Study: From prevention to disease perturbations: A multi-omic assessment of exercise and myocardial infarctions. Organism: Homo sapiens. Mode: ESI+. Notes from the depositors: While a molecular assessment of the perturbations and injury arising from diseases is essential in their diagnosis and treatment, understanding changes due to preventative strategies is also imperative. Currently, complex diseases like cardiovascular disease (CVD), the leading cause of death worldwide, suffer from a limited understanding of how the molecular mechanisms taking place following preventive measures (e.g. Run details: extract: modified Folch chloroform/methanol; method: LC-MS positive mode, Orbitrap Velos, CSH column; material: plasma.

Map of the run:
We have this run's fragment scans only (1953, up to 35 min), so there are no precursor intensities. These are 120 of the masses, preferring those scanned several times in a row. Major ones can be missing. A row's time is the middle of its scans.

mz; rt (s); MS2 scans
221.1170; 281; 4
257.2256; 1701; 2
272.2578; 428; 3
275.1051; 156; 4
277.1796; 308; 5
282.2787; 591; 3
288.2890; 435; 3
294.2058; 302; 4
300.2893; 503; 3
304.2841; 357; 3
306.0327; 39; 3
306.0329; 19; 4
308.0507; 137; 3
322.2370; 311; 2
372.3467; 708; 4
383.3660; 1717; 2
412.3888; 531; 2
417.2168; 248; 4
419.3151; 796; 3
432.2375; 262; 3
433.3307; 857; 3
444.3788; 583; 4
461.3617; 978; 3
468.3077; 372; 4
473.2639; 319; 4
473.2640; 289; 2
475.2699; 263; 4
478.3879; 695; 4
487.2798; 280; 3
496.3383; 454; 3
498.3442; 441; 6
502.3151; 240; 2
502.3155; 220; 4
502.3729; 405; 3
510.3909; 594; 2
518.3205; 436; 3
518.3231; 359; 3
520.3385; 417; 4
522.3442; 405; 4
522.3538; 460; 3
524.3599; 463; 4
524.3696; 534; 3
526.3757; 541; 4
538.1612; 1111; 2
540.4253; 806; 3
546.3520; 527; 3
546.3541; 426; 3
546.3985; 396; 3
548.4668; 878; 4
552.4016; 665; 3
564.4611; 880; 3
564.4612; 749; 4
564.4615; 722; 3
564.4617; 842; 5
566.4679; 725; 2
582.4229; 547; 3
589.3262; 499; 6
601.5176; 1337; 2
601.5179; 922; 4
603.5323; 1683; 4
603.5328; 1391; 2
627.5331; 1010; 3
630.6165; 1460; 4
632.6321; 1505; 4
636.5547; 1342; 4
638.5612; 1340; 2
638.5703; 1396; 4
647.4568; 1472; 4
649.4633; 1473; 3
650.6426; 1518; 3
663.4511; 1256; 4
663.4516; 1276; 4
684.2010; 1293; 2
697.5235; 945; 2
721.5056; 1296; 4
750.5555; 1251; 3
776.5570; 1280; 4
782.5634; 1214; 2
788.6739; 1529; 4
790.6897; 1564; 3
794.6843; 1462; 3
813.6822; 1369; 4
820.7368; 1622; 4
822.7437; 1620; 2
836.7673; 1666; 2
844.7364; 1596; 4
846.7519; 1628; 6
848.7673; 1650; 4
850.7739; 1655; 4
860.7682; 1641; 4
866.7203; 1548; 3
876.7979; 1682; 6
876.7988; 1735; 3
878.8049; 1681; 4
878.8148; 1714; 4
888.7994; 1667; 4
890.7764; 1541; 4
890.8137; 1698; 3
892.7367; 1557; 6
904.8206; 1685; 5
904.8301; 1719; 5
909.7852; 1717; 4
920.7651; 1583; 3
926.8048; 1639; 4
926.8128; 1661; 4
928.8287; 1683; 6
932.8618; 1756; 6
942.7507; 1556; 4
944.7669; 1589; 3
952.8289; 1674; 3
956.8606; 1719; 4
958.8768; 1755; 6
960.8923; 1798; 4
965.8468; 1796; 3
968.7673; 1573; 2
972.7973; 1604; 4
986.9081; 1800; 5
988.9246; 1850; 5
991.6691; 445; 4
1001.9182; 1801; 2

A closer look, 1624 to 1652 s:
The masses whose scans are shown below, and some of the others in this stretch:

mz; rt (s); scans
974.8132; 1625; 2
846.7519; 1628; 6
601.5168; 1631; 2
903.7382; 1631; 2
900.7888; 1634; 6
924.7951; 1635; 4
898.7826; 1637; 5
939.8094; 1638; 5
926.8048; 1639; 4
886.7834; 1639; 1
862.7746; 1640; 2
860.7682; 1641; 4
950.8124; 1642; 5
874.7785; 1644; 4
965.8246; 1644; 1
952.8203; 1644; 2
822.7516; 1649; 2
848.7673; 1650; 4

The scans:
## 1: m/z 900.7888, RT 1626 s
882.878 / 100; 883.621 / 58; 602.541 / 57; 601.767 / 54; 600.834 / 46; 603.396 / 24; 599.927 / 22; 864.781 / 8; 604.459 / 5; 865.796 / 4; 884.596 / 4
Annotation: Best ion formula, uncertain: C57H104NO6+. The selected precursor is its M+2 isotope peak.

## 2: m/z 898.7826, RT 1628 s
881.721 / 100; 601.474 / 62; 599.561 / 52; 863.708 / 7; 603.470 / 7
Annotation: Best ion formula, uncertain: C57H104NO6+.

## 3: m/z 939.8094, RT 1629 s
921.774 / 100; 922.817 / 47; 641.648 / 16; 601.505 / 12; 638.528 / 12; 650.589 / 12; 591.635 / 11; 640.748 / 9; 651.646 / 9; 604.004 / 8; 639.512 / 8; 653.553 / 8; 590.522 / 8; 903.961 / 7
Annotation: Best ion formula, uncertain: C59H107N2O6+. This ion alone may not settle the call.
Peak assignments: 921.774 C59H103NO6+•; 653.553 C43H73O4+; 651.646 C46H83O+; 650.589 C44H76NO2+; 641.648 C44H83NO+•; 638.528 C42H70O4+•; 601.505 C38H67NO4+•

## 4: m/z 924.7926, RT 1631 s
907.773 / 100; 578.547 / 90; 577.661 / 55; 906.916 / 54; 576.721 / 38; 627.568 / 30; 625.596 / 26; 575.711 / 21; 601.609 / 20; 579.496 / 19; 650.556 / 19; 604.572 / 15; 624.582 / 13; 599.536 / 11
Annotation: Best ion formula, uncertain: C59H104NO6+. The selected precursor is its M+2 isotope peak.

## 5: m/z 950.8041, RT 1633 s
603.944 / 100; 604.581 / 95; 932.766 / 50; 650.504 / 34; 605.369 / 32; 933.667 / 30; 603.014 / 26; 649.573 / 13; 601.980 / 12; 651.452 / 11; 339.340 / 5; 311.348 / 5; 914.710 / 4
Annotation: Best ion formula, uncertain: C61H106NO6+. The selected precursor is its M+2 isotope peak.

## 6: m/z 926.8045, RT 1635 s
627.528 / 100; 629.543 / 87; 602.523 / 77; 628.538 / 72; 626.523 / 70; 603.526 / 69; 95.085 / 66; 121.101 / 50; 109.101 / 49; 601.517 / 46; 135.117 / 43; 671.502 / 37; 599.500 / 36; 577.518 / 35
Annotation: Ion formula C59H106NO6+; adduct and structure open. The selected precursor is its M+2 isotope peak.

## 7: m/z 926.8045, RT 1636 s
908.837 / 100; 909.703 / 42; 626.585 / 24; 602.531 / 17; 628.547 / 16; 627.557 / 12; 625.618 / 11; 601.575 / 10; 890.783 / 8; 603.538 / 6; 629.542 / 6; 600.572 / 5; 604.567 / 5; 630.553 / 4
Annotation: Best ion formula, uncertain: C59H106NO6+. The selected precursor is its M+2 isotope peak.

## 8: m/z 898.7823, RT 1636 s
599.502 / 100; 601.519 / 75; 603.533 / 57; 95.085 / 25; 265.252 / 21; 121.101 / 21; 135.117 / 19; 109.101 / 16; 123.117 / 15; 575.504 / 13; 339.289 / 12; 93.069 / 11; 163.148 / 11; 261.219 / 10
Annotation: triacylglycerol; TG 54:5; C57H100O6; [M+NH4]+.
Peak assignments: 603.533 C39H71O4+; 601.519 C39H69O4+; 599.502 C39H67O4+; 575.504 C37H67O4+; 339.289 C21H39O3+; 265.252 C18H33O+; 163.148 C12H19+; 135.117 C10H15+; 123.117 C9H15+; 121.101 C9H13+; 109.101 C8H13+; 95.085 C7H11+; 93.069 C7H9+

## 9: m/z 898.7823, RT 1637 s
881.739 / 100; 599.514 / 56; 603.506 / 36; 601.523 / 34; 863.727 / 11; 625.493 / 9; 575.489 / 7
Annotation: Ion formula C57H104NO6+; adduct and structure open. This scan alone may not settle the call.

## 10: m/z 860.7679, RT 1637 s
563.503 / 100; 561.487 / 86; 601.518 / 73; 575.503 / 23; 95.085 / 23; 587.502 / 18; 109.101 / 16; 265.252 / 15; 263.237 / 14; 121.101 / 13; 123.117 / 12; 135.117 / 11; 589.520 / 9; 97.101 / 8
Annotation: Lipid: TG 51:3 (C54H98O6, [M+NH4]+).
Peak assignments: 601.518 C39H69O4+; 589.520 C38H69O4+; 587.502 C38H67O4+; 575.503 C37H67O4+; 563.503 C36H67O4+; 561.487 C36H65O4+; 265.252 C18H33O+; 263.237 C18H31O+; 135.117 C10H15+; 123.117 C9H15+; 121.101 C9H13+; 109.101 C8H13+; 97.101 C7H13+; 95.085 C7H11+

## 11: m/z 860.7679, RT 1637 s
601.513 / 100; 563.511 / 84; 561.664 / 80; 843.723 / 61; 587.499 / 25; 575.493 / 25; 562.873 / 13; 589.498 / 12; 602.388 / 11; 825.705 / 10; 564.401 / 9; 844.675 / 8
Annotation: Ion formula C54H102NO6+; adduct and structure open.

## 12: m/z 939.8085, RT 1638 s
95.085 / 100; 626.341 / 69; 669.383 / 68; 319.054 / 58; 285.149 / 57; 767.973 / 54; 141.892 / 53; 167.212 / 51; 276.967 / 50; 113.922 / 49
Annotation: Ion formula C59H107N2O6+; adduct and structure open. This ion alone may not settle the call.

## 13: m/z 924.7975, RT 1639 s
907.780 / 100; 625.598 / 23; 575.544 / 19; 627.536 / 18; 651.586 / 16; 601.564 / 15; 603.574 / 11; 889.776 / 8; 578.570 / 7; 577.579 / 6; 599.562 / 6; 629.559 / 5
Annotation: Ion formula C59H106NO6+; adduct and structure open.

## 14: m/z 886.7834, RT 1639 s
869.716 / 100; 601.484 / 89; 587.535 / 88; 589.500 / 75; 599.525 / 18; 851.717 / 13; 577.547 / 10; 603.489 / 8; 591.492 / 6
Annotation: Best ion formula, uncertain: C56H104NO6+.

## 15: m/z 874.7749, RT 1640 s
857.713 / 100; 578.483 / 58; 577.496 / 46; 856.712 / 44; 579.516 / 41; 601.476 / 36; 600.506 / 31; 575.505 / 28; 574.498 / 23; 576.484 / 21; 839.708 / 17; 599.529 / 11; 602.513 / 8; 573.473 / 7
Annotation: Ion formula C55H102NO6+; adduct and structure open. The selected precursor is its M+2 isotope peak.

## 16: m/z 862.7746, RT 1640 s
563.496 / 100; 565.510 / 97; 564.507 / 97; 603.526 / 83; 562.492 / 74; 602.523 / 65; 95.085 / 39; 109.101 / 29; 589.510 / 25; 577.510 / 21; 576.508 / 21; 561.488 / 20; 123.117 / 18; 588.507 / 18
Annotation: Best ion formula, uncertain: C54H102NO6+. The selected precursor is its M+2 isotope peak.

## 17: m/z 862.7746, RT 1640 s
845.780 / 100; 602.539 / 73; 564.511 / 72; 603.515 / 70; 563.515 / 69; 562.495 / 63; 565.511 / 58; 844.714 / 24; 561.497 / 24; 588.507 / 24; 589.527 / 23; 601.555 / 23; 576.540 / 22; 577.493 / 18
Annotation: Best ion formula, uncertain: C54H102NO6+. The selected precursor is its M+2 isotope peak.

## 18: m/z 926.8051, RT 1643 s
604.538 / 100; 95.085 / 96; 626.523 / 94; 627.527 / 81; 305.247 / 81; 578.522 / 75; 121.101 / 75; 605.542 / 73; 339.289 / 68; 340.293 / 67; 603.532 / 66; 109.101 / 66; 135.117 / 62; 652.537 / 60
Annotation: Ion formula C59H106NO6+; adduct and structure open. Class: Glycerolipids. The selected precursor is its M+2 isotope peak.

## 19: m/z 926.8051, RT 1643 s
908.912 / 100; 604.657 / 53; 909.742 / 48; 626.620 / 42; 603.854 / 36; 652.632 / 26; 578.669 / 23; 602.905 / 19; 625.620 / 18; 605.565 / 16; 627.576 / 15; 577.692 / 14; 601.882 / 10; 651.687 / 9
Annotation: Best ion formula, uncertain: C59H106NO6+. The selected precursor is its M+2 isotope peak.

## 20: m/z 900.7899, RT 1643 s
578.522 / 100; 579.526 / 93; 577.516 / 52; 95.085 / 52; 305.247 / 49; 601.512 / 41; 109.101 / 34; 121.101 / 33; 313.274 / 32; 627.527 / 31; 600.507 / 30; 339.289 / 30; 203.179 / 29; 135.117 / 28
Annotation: Ion formula C57H104NO6+; adduct and structure open. Class: Glycerolipids. The selected precursor is its M+2 isotope peak.

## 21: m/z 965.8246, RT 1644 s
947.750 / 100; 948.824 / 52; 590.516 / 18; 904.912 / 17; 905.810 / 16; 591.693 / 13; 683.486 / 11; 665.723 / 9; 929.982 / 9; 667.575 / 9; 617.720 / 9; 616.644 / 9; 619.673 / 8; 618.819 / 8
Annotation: Best ion formula, uncertain: C61H109N2O6+. This ion alone may not settle the call.

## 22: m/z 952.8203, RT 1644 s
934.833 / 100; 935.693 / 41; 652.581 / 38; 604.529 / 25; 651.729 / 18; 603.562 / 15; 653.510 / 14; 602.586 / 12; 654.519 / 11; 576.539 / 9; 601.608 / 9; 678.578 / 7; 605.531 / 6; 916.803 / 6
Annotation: Ion formula C61H108NO6+; adduct and structure open. The selected precursor is its M+2 isotope peak.

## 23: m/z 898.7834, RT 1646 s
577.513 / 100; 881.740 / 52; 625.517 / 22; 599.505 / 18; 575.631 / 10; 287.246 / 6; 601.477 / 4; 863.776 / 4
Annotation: Ion formula C57H104NO6+; adduct and structure open.

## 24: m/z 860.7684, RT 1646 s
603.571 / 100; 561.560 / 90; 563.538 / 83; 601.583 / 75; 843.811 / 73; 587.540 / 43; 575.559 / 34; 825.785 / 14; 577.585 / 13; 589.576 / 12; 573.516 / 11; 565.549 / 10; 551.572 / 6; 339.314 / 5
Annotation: Best ion formula, uncertain: C54H102NO6+.
Peak assignments: 603.571 C40H75O3+; 587.540 C39H71O3+; 563.538 C37H71O3+; 561.560 C38H73O2+

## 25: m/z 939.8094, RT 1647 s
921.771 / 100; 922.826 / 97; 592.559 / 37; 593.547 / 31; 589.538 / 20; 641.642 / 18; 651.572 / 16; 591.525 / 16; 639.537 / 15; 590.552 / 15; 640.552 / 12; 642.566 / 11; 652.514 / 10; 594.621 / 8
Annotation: Best ion formula, uncertain: C59H107N2O6+. This ion alone may not settle the call.

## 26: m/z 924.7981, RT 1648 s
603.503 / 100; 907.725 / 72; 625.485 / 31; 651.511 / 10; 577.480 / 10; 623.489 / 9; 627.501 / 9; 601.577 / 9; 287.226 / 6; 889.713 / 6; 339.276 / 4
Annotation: Best ion formula, uncertain: C59H106NO6+.

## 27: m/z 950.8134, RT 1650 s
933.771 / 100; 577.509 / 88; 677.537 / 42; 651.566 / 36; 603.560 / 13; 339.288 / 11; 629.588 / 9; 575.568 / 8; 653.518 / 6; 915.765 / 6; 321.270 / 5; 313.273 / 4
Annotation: Ion formula C61H108NO6+; adduct and structure open.

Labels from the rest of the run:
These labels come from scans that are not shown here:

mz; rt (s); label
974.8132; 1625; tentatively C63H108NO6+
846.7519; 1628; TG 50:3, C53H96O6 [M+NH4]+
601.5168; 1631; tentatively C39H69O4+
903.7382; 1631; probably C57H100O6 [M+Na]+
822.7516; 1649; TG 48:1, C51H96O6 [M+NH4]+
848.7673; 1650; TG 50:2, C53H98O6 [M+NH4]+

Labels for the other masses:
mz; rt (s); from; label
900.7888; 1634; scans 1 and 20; perhaps an isotope peak of C57H104NO6+
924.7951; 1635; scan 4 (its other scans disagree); perhaps an isotope peak of C59H104NO6+
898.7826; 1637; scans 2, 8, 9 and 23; TG 54:5, C57H100O6 [M+NH4]+
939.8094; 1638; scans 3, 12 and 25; tentatively C59H107N2O6+
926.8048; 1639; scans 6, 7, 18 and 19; perhaps an isotope peak of C59H106NO6+
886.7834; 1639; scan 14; tentatively C56H104NO6+
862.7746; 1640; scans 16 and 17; perhaps an isotope peak of C54H102NO6+
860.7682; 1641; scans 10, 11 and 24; TG 51:3, C54H98O6 [M+NH4]+
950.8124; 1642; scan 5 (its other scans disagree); perhaps an isotope peak of C61H106NO6+
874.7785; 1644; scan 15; perhaps an isotope peak of C55H102NO6+
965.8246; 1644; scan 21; tentatively C61H109N2O6+
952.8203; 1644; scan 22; perhaps an isotope peak of C61H108NO6+